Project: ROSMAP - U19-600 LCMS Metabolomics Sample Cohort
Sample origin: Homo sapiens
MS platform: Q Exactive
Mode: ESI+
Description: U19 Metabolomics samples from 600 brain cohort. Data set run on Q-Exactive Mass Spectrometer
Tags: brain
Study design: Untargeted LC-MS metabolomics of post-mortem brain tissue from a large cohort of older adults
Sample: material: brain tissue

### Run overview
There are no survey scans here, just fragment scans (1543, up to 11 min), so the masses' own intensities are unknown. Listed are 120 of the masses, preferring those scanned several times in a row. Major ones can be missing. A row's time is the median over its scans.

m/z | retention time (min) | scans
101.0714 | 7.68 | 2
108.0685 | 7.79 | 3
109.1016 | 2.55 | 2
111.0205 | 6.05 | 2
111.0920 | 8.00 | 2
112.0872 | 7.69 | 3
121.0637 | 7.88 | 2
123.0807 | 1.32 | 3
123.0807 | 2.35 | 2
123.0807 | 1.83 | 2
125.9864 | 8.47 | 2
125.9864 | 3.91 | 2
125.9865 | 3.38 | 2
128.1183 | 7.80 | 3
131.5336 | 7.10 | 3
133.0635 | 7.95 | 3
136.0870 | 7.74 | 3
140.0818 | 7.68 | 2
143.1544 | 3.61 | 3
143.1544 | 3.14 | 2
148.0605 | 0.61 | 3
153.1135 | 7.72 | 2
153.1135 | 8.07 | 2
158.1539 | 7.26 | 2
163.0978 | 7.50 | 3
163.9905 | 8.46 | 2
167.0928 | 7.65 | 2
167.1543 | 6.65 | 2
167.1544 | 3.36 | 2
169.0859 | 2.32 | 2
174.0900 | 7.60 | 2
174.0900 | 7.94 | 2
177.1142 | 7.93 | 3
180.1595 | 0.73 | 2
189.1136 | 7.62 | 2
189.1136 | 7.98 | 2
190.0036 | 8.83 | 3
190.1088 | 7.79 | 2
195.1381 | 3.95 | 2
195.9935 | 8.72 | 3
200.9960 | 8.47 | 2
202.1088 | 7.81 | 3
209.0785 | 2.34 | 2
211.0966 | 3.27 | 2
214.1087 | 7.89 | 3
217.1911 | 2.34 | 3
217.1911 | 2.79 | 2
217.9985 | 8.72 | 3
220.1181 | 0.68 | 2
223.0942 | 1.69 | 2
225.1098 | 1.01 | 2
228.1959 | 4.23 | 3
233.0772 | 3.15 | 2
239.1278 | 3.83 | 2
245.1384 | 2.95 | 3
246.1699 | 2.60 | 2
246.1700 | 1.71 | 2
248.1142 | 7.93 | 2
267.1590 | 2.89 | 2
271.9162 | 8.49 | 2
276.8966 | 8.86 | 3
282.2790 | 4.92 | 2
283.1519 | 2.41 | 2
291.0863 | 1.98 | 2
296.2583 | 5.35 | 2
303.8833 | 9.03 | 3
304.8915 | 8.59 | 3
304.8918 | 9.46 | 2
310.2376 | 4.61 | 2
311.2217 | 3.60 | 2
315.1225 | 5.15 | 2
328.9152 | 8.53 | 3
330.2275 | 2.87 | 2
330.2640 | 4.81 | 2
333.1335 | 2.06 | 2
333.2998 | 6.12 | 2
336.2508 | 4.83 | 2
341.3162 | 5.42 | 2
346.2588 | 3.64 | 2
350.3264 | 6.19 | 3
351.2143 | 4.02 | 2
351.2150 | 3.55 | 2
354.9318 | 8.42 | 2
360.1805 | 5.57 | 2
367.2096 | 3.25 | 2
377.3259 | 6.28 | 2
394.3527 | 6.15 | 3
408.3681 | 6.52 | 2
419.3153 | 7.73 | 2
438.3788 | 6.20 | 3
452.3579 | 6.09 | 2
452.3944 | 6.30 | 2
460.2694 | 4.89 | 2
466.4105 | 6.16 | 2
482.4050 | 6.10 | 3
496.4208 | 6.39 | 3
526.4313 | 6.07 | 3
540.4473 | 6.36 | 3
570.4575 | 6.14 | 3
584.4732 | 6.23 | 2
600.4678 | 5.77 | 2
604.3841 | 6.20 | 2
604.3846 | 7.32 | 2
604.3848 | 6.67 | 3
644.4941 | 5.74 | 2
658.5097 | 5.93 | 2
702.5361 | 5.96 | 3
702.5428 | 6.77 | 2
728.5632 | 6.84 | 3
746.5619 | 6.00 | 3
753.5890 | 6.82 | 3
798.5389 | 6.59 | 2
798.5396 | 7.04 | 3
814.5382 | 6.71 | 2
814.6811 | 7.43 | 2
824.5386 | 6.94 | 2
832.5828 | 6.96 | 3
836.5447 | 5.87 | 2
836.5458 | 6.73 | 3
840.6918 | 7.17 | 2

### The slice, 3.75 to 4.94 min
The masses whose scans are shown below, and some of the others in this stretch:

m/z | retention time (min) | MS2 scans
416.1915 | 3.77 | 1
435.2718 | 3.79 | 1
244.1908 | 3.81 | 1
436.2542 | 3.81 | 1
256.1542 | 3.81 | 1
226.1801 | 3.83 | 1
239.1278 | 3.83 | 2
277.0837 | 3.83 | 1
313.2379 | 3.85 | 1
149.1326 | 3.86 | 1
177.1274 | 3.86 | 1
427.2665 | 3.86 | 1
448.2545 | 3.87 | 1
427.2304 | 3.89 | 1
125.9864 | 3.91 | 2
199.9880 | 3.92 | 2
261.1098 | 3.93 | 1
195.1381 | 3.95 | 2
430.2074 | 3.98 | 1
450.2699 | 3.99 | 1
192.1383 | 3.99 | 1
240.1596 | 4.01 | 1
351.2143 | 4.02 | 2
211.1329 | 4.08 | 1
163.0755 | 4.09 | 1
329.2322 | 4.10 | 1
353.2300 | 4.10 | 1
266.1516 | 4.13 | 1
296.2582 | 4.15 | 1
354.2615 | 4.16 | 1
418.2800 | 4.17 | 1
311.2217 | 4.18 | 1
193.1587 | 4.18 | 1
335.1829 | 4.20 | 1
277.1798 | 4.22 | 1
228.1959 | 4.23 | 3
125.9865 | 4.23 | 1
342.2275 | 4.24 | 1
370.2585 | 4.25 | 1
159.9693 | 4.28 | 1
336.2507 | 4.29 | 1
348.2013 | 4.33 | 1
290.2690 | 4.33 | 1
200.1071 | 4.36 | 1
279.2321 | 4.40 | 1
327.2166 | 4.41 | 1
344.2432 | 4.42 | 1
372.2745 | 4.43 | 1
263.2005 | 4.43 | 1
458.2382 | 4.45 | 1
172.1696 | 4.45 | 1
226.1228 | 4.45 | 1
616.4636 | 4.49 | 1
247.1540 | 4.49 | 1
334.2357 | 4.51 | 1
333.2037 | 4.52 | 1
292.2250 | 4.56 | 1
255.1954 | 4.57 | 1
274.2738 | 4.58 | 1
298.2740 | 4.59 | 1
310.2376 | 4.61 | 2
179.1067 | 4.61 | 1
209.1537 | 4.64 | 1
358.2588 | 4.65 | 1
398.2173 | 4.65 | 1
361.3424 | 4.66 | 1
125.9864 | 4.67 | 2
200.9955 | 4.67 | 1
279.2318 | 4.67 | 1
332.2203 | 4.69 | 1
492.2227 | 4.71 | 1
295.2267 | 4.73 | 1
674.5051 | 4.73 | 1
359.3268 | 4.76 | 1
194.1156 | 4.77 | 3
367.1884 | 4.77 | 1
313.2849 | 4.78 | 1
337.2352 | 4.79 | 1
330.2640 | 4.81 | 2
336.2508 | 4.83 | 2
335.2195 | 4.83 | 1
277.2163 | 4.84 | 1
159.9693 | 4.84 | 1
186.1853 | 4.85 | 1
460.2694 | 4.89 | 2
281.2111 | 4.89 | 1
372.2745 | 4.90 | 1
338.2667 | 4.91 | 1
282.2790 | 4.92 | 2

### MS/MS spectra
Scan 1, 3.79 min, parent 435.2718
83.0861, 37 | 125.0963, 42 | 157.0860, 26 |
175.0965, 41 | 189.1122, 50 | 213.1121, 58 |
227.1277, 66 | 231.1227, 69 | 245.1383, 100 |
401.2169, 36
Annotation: Fragments with one fitting formula: 157.0860 C8H13O3+, 125.0963 C8H13O+, 83.0861 C6H11+.

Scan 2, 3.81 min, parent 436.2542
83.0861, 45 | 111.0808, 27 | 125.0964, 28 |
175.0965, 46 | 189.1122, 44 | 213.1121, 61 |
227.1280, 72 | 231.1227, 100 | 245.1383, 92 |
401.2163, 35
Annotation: Best ion formula, uncertain: C20H38NO9+.
Peak assignments: 83.0861 = C6H11+; 111.0808 = C7H11O+; 125.0964 = C8H13O+; 175.0965 = C8H15O4+; 189.1122 = C9H17O4+; 213.1121 = C11H17O4+; 227.1280 = C12H19O4+; 231.1227 = C11H19O5+; 245.1383 = C12H21O5+

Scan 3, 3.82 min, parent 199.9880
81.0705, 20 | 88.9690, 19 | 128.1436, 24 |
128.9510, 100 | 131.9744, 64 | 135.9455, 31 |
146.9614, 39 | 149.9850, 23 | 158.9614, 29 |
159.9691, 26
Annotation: Reads as inorganic or metal-containing ion. Confidence 0.80.

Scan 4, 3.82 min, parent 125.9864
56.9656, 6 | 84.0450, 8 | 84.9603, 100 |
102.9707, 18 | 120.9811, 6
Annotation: Likely calcium adduct ion: CaC3H4NO2+. Confidence 0.65.

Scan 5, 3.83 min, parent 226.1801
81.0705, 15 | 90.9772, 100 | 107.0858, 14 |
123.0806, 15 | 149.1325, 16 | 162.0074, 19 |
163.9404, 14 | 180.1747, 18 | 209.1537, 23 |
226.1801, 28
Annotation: Best ion formula, uncertain: C13H24NO2+.

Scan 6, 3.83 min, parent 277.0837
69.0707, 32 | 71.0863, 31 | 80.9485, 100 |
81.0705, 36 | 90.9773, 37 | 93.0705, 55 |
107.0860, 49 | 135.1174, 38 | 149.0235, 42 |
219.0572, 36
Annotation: Fragments with one fitting formula: 149.0235 C8H5O3+, 135.1174 C10H15+, 107.0860 C8H11+, 93.0705 C7H9+, 81.0705 C6H9+. Commonly read as 149.0235 (phthalate), though other structures fit.

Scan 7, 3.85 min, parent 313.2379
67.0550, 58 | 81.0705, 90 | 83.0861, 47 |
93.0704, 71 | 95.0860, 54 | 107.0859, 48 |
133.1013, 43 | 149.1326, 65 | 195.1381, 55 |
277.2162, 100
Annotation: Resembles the [M+H-H2O]+ spectrum of FA 18:2;O3 (m/z 311.2217); the precursor differs by +H2. That gives C18H33O4+. Probably two more hydrogens (a reduced form); the site is not known. The scaffold is a hypothesis.
Peak assignments: 67.0550 = C5H7+; 81.0705 = C6H9+; 83.0861 = C6H11+; 93.0704 = C7H9+; 95.0860 = C7H11+; 107.0859 = C8H11+; 133.1013 = C10H13+; 149.1326 = C11H17+; 195.1381 = C12H19O2+; 277.2162 = C18H29O2+ (loss of 2 H2O)

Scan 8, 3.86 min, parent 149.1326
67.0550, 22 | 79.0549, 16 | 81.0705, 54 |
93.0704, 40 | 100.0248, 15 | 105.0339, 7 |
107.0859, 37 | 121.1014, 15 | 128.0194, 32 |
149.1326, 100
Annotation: Composition C11H17+; not identified further. Confidence 0.97.
Peak assignments: 67.0550 = C5H7+ (loss of C6H10); 79.0549 = C6H7+ (loss of C5H10); 81.0705 = C6H9+ (loss of C5H8); 93.0704 = C7H9+ (loss of C4H8); 107.0859 = C8H11+ (loss of C3H6); 121.1014 = C9H13+ (loss of C2H4); 149.1326 = C11H17+ (precursor)

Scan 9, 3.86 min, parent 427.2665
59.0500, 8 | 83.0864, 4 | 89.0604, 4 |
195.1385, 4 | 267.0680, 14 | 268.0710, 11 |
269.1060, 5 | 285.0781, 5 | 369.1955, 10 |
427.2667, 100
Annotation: Composition C21H40NaO7+; not identified further. This ion alone may not settle the call.

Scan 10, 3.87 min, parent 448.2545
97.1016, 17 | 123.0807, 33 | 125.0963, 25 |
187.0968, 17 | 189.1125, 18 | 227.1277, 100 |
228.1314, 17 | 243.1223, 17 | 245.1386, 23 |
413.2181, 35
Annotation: Likely formula C21H34O9 ([M+NH4]+, ion C21H38NO9+). Confidence 0.88.
Peak assignments: 97.1016 = C7H13+; 123.0807 = C8H11O+; 125.0963 = C8H13O+; 187.0968 = C9H15O4+; 189.1125 = C9H17O4+; 227.1277 = C12H19O4+; 245.1386 = C12H21O5+; 413.2181 = C21H33O8+ (loss of H2O + NH3)

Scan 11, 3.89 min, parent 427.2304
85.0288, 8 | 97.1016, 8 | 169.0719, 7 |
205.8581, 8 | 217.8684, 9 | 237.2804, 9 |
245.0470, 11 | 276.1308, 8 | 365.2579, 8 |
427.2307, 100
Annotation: Composition C20H36NaO8+; not identified further. This scan alone may not settle the call.

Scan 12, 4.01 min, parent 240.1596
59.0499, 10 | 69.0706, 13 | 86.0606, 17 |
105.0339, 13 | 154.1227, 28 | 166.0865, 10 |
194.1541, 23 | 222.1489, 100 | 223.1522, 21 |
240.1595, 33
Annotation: Likely formula C13H21NO3 ([M+H]+, ion C13H22NO3+). Confidence 0.76.
Peak assignments: 59.0499 = C3H7O+; 69.0706 = C5H9+; 86.0606 = C4H8NO+; 105.0339 = C7H5O+; 154.1227 = C9H16NO+ (loss of C4H6O2); 166.0865 = C9H12NO2+ (loss of C4H10O); 194.1541 = C12H20NO+ (loss of CH2O2); 222.1489 = C13H20NO2+ (loss of H2O); 240.1595 = C13H22NO3+ (precursor)

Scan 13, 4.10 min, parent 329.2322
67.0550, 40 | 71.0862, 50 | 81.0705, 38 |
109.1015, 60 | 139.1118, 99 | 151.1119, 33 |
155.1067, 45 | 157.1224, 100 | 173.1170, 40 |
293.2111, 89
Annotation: Likely formula C18H32O5 ([M+H]+, ion C18H33O5+). Confidence 0.81.
Peak assignments: 67.0550 = C5H7+; 71.0862 = C5H11+; 81.0705 = C6H9+; 109.1015 = C8H13+; 139.1118 = C9H15O+; 151.1119 = C10H15O+; 155.1067 = C9H15O2+; 157.1224 = C9H17O2+; 173.1170 = C9H17O3+; 293.2111 = C18H29O3+ (loss of 2 H2O)

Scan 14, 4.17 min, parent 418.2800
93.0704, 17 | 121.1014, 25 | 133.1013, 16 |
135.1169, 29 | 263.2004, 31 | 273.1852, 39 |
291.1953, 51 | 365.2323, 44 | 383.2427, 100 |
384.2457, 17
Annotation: Best ion formula, uncertain: C21H40NO7+.

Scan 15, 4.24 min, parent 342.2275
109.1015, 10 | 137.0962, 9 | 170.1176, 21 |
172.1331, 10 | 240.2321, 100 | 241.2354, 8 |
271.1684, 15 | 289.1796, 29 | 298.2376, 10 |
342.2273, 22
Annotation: Composition C18H32NO5+; not identified further. Confidence 0.97.
Peak assignments: 109.1015 = C8H13+; 137.0962 = C9H13O+; 170.1176 = C9H16NO2+; 172.1331 = C9H18NO2+; 240.2321 = C15H30NO+; 342.2273 = C18H32NO5+ (precursor)

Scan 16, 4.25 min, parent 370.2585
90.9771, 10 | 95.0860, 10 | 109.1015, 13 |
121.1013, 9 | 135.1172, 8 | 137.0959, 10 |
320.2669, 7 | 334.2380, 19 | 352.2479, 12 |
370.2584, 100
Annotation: Composition C20H36NO5+; not identified further.

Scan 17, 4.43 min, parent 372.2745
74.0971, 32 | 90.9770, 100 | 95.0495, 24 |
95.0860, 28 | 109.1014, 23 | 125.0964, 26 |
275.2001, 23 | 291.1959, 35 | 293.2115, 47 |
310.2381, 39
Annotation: Best ion formula, uncertain: C20H38NO5+. Confidence 0.79.
Peak assignments: 74.0971 = C4H12N+; 95.0495 = C6H7O+; 95.0860 = C7H11+; 109.1014 = C8H13+; 125.0964 = C8H13O+; 291.1959 = C18H27O3+; 293.2115 = C18H29O3+; 310.2381 = C18H32NO3+ (loss of C2H6O2)

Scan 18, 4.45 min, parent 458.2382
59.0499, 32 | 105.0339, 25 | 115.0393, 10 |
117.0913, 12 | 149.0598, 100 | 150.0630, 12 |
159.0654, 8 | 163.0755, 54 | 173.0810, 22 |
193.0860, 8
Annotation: Likely formula C22H32O9 ([M+NH4]+, ion C22H36NO9+). Confidence 0.94.
Peak assignments: 59.0499 = C3H7O+; 105.0339 = C7H5O+; 115.0393 = C5H7O3+; 117.0913 = C6H13O2+; 149.0598 = C9H9O2+; 159.0654 = C7H11O4+; 163.0755 = C10H11O2+; 173.0810 = C8H13O4+; 193.0860 = C11H13O3+

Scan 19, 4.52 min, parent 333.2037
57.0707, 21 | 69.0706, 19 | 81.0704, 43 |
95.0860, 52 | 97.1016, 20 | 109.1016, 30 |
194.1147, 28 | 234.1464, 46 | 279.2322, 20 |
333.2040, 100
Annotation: Composition C18H30NaO4+; not identified further. This ion alone may not settle the call. Confidence 0.97.
Peak assignments: 57.0707 = C4H9+; 69.0706 = C5H9+; 81.0704 = C6H9+; 95.0860 = C7H11+; 97.1016 = C7H13+; 109.1016 = C8H13+; 333.2040 = C18H30NaO4+ (precursor)

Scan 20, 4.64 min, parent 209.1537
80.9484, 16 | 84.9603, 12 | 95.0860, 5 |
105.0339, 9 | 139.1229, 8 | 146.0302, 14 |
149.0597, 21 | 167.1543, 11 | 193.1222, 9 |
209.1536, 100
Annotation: Best ion formula, uncertain: C13H21O2+. This scan alone may not settle the call.

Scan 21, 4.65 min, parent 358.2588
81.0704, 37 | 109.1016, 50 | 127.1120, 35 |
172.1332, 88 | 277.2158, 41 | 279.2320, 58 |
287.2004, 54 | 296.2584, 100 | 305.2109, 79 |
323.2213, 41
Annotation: Best ion formula, uncertain: C19H36NO5+. Confidence 0.81.
Peak assignments: 81.0704 = C6H9+; 109.1016 = C8H13+; 127.1120 = C8H15O+; 172.1332 = C9H18NO2+; 279.2320 = C18H31O2+ (loss of CH5NO3); 296.2584 = C18H34NO2+ (loss of CH2O3)

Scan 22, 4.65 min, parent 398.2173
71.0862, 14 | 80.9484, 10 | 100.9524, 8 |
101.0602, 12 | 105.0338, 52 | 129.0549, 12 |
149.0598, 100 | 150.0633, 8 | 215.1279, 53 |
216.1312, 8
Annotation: Likely formula C20H28O7 ([M+NH4]+, ion C20H32NO7+). Confidence 0.94.
Peak assignments: 71.0862 = C5H11+; 101.0602 = C5H9O2+; 105.0338 = C7H5O+; 129.0549 = C6H9O3+; 149.0598 = C9H9O2+; 215.1279 = C11H19O4+
Ranked candidates for C20H28O7 [M+NH4]+: O=C(O)CCCCCCCC(=O)OCCOCCOC(=O)c1ccccc1 (in silico): 14%; none of these: 86%

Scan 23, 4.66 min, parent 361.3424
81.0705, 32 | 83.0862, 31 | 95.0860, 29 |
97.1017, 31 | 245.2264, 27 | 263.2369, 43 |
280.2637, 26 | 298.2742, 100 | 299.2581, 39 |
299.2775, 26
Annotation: Fragments with one fitting formula: 97.1017 C7H13+, 95.0860 C7H11+, 83.0862 C6H11+, 81.0705 C6H9+.

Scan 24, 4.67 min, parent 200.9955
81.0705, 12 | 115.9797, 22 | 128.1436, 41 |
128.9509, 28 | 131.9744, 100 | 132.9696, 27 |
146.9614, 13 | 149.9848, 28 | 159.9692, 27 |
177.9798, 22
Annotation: Reads as inorganic or metal-containing ion. Confidence 0.80.

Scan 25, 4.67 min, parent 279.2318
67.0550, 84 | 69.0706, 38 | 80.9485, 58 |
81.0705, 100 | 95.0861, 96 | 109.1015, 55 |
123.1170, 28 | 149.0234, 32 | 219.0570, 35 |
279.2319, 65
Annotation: Tentatively the lipid FA 18:2;O (C18H32O3, [M+H-H2O]+). Confidence 0.55.
Peak assignments: 67.0550 = C5H7+; 69.0706 = C5H9+; 81.0705 = C6H9+; 95.0861 = C7H11+; 109.1015 = C8H13+; 123.1170 = C9H15+; 279.2319 = C18H31O2+ (precursor)

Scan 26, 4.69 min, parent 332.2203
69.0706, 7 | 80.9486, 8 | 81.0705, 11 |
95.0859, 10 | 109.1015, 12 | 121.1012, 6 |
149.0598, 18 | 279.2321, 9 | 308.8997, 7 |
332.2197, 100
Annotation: Best ion formula, uncertain: C18H31NNaO3+. This scan alone may not settle the call. Confidence 0.81.
Peak assignments: 69.0706 = C5H9+; 81.0705 = C6H9+; 95.0859 = C7H11+; 109.1015 = C8H13+; 121.1012 = C9H13+; 149.0598 = C9H9O2+; 279.2321 = C18H31O2+ (loss of NNaO); 332.2197 = C18H31NNaO3+ (precursor)

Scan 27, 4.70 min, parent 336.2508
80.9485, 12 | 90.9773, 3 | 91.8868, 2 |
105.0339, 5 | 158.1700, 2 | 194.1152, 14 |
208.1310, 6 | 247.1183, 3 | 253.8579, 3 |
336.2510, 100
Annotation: Composition C18H35NNaO3+; not identified further. This scan alone may not settle the call. Confidence 0.92.
Peak assignments: 105.0339 = C7H5O+; 194.1152 = C9H17NNaO2+; 208.1310 = C10H19NNaO2+; 336.2510 = C18H35NNaO3+ (precursor)
Ranked candidates for C18H35NO3 [M+Na]+: N-palmitoylglycine, CCCCCCCCCCCCCCCC(=O)NCC(=O)O: 13%; 2-(dodecanoylamino)-4-methylpentanoic acid, CCCCCCCCCCCC(=O)NC(CC(C)C)C(=O)O: 3%; GABA-C14:0, CCCCCCCCCCCCCC(=O)NCCCC(=O)O: 3%; none of these: 81%

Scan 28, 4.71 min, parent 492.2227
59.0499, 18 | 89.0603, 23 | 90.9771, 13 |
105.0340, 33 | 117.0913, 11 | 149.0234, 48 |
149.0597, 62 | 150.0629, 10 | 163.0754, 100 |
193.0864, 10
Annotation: Likely formula C25H30O9 ([M+NH4]+, ion C25H34NO9+). Confidence 0.96. Likely class: Benzene and substituted derivatives.
Peak assignments: 59.0499 = C3H7O+; 89.0603 = C4H9O2+; 105.0340 = C7H5O+; 117.0913 = C6H13O2+; 149.0234 = C8H5O3+; 149.0597 = C9H9O2+; 163.0754 = C10H11O2+; 193.0864 = C11H13O3+

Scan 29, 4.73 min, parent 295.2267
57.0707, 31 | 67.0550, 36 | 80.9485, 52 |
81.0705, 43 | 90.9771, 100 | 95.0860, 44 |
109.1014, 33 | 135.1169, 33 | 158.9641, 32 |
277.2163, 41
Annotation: Composition C18H31O3+; not identified further. Confidence 1.00.
Peak assignments: 57.0707 = C4H9+; 67.0550 = C5H7+; 81.0705 = C6H9+; 95.0860 = C7H11+; 109.1014 = C8H13+; 135.1169 = C10H15+; 277.2163 = C18H29O2+ (loss of H2O)

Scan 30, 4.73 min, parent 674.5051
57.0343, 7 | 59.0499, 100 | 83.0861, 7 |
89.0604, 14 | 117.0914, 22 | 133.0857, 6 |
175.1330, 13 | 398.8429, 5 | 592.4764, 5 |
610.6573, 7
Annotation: Likely PPG (11), CC(O)COC(C)COC(C)COC(C)COC(C)COC(C)COC(C)COC(C)COC(C)COC(C)COC(C)CO (C33H68O12, [M+NH4]+). Confidence 0.85. Likely class: Organooxygen compounds.
Peak assignments: 57.0343 = C3H5O+; 59.0499 = C3H7O+; 83.0861 = C6H11+; 89.0604 = C4H9O2+; 117.0914 = C6H13O2+; 133.0857 = C6H13O3+; 175.1330 = C9H19O3+
Ranked candidates for C33H68O12 [M+NH4]+: PPG (11), CC(O)COC(C)COC(C)COC(C)COC(C)COC(C)COC(C)COC(C)COC(C)COC(C)COC(C)CO: 85%; none of these: 15%

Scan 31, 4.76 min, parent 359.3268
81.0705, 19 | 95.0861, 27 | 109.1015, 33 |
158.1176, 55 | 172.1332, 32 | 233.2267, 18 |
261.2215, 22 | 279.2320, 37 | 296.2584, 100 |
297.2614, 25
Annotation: Best ion formula, uncertain: C20H43N2O3+. Confidence 0.67.
Peak assignments: 81.0705 = C6H9+; 95.0861 = C7H11+; 109.1015 = C8H13+; 158.1176 = C8H16NO2+; 172.1332 = C9H18NO2+; 233.2267 = C17H29+; 296.2584 = C18H34NO2+

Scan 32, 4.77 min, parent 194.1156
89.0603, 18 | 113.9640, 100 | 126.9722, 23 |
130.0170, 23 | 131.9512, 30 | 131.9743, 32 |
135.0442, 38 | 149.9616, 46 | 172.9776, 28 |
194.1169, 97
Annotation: Reads as inorganic or metal-containing ion. This scan alone may not settle the call. Confidence 0.78.

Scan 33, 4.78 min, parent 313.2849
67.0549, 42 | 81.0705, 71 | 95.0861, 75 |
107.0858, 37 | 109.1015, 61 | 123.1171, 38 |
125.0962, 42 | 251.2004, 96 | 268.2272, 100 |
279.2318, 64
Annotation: Precursor loses C2H7N to 268.2272. Fragments with one fitting formula: 125.0962 C8H13O+, 123.1171 C9H15+, 109.1015 C8H13+, 107.0858 C8H11+, 95.0861 C7H11+, 81.0705 C6H9+.

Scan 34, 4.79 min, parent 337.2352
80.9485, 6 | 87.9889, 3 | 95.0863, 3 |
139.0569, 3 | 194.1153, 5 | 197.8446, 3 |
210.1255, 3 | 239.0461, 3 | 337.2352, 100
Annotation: Composition C18H34NaO4+; not identified further. This ion alone may not settle the call.

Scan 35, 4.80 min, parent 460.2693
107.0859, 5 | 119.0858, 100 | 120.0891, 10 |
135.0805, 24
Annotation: Tentative formulas, best first: C26H38NO6+, score 0.86. Under C26H38NO6+: assigned ions: 135.0805 C9H11O+, 119.0858 C9H11+, 107.0859 C8H11+. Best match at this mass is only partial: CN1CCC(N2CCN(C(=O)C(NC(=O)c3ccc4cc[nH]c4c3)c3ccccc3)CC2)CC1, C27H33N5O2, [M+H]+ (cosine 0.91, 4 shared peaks).

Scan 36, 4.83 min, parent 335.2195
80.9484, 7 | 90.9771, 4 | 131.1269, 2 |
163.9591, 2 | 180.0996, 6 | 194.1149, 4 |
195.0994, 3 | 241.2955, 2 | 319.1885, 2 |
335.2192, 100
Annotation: Composition C18H32NaO4+; not identified further. This scan alone may not settle the call.

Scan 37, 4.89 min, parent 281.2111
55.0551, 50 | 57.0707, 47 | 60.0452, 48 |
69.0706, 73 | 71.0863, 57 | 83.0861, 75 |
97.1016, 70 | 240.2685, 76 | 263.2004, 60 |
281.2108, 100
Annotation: Composition C17H29O3+; not identified further. Confidence 1.00.
Peak assignments: 55.0551 = C4H7+; 57.0707 = C4H9+; 69.0706 = C5H9+; 71.0863 = C5H11+; 83.0861 = C6H11+; 97.1016 = C7H13+; 263.2004 = C17H27O2+ (loss of H2O); 281.2108 = C17H29O3+ (precursor)

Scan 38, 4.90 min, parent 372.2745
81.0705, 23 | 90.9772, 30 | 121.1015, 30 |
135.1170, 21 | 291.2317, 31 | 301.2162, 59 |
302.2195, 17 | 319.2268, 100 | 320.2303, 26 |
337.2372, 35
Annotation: Likely formula C20H34O5 ([M+NH4]+, ion C20H38NO5+). Confidence 0.99.
Peak assignments: 81.0705 = C6H9+; 121.1015 = C9H13+; 135.1170 = C10H15+; 301.2162 = C20H29O2+; 319.2268 = C20H31O3+ (loss of 2 H2O + NH3)

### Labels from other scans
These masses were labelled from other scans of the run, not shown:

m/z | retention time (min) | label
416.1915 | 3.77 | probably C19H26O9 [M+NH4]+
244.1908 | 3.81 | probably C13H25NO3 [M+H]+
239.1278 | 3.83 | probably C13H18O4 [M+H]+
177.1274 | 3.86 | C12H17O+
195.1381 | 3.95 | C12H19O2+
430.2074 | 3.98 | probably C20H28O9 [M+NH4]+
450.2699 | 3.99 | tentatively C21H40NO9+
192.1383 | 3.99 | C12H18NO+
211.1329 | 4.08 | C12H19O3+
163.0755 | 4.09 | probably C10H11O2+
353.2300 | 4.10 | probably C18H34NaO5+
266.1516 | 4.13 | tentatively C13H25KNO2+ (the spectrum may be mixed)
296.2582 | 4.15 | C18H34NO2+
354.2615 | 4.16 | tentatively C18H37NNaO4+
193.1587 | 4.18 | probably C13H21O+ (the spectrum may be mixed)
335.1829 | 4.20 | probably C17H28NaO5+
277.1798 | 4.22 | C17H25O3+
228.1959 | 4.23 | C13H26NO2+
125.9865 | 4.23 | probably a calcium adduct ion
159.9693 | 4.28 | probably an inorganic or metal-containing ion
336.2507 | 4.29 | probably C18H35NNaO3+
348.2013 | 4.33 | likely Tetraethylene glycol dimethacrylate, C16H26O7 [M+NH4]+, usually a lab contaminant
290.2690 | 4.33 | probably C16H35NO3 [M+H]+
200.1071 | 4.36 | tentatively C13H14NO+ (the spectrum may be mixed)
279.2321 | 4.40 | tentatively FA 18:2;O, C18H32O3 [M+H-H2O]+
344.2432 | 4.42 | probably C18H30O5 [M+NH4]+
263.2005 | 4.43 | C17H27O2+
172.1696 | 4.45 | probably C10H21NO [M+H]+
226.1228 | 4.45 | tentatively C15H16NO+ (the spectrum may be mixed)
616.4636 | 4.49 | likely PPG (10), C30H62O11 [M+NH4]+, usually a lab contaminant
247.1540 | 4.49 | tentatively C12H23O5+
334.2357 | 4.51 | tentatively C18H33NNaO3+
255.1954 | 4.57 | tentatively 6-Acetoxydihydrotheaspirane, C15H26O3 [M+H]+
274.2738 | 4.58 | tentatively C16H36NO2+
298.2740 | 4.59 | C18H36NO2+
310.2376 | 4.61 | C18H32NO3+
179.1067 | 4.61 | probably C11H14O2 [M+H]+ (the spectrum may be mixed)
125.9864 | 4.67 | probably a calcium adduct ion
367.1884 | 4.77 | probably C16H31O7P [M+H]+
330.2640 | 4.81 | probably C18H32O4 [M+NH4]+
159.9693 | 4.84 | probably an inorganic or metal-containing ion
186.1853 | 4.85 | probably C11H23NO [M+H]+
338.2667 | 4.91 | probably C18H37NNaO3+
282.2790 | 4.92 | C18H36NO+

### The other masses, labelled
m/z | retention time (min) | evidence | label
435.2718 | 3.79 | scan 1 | unknown
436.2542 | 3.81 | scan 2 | tentatively C20H38NO9+
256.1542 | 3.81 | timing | probably [M+NH4]+ of the molecule that gives 239.1278 (C13H18O4)
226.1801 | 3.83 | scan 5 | tentatively C13H24NO2+
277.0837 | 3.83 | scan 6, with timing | probably [M+K]+ of the molecule that gives 239.1278 (C13H18O4)
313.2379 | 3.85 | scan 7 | C18H33O4+
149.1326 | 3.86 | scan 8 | C11H17+
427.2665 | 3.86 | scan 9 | probably C21H40NaO7+
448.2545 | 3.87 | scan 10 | probably C21H34O9 [M+NH4]+
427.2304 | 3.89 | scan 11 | probably C20H36NaO8+
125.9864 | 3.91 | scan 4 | probably a calcium adduct ion
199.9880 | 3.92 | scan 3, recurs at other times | probably an inorganic or metal-containing ion (perhaps background, or a peak's tail)
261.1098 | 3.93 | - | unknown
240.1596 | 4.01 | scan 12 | probably C13H21NO3 [M+H]+
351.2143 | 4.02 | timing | probably [M+Na]+ of the molecule that gives 329.2322 (C18H32O5)
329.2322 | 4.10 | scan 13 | probably C18H32O5 [M+H]+
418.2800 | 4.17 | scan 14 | tentatively C21H40NO7+
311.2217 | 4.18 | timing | probably [M+H-H2O]+ of the molecule that gives 329.2322 (C18H32O5)
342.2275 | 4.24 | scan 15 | C18H32NO5+
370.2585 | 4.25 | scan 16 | probably C20H36NO5+
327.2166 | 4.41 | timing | probably [M+H]+ of the molecule that gives 344.2432 (C18H30O5)
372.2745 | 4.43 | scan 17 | tentatively C20H38NO5+
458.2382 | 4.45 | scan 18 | probably C22H32O9 [M+NH4]+
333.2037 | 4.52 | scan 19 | probably C18H30NaO4+
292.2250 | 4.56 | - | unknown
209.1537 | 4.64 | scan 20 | tentatively C13H21O2+
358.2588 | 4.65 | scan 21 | tentatively C19H36NO5+
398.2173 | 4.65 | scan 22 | probably C20H28O7 [M+NH4]+
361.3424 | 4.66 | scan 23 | unknown
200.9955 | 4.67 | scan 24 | probably an inorganic or metal-containing ion
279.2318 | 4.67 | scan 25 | tentatively FA 18:2;O, C18H32O3 [M+H-H2O]+
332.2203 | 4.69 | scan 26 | tentatively C18H31NNaO3+
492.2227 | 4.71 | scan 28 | probably C25H30O9 [M+NH4]+
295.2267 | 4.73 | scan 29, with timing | probably [M+H-H2O]+ of the molecule that gives 330.2640 (C18H32O4)
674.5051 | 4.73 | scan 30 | likely PPG (11), C33H68O12 [M+NH4]+, usually a lab contaminant
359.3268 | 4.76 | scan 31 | tentatively C20H43N2O3+
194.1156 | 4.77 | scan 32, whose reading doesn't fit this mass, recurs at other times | unknown (perhaps background, or a peak's tail)
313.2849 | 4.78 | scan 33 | unknown
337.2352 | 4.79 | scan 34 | probably C18H34NaO4+
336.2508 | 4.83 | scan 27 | probably C18H35NNaO3+
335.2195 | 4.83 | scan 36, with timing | probably [M+Na]+ of the molecule that gives 330.2640 (C18H32O4)
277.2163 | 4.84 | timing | probably [M+H-2H2O]+ of the molecule that gives 330.2640 (C18H32O4)
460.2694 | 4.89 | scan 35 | unknown
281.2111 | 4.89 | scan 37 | C17H29O3+
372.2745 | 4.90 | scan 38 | probably C20H34O5 [M+NH4]+

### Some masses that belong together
- At 3.83 min, 3 masses probably come from one molecule, C13H18O4: 239.1278 [M+H]+, 256.1542 [M+NH4]+ and 277.0837 [M+K]+.
- At 4.10 min, 3 masses probably come from one molecule, C18H32O5: 329.2322 [M+H]+, 351.2143 [M+Na]+ and 311.2217 [M+H-H2O]+.
- At 4.42 min, 2 masses probably come from one molecule, C18H30O5: 344.2432 [M+NH4]+ and 327.2166 [M+H]+.
- At 4.81 min, 4 masses probably come from one molecule, C18H32O4: 330.2640 [M+NH4]+, 335.2195 [M+Na]+, 295.2267 [M+H-H2O]+ and 277.2163 [M+H-2H2O]+.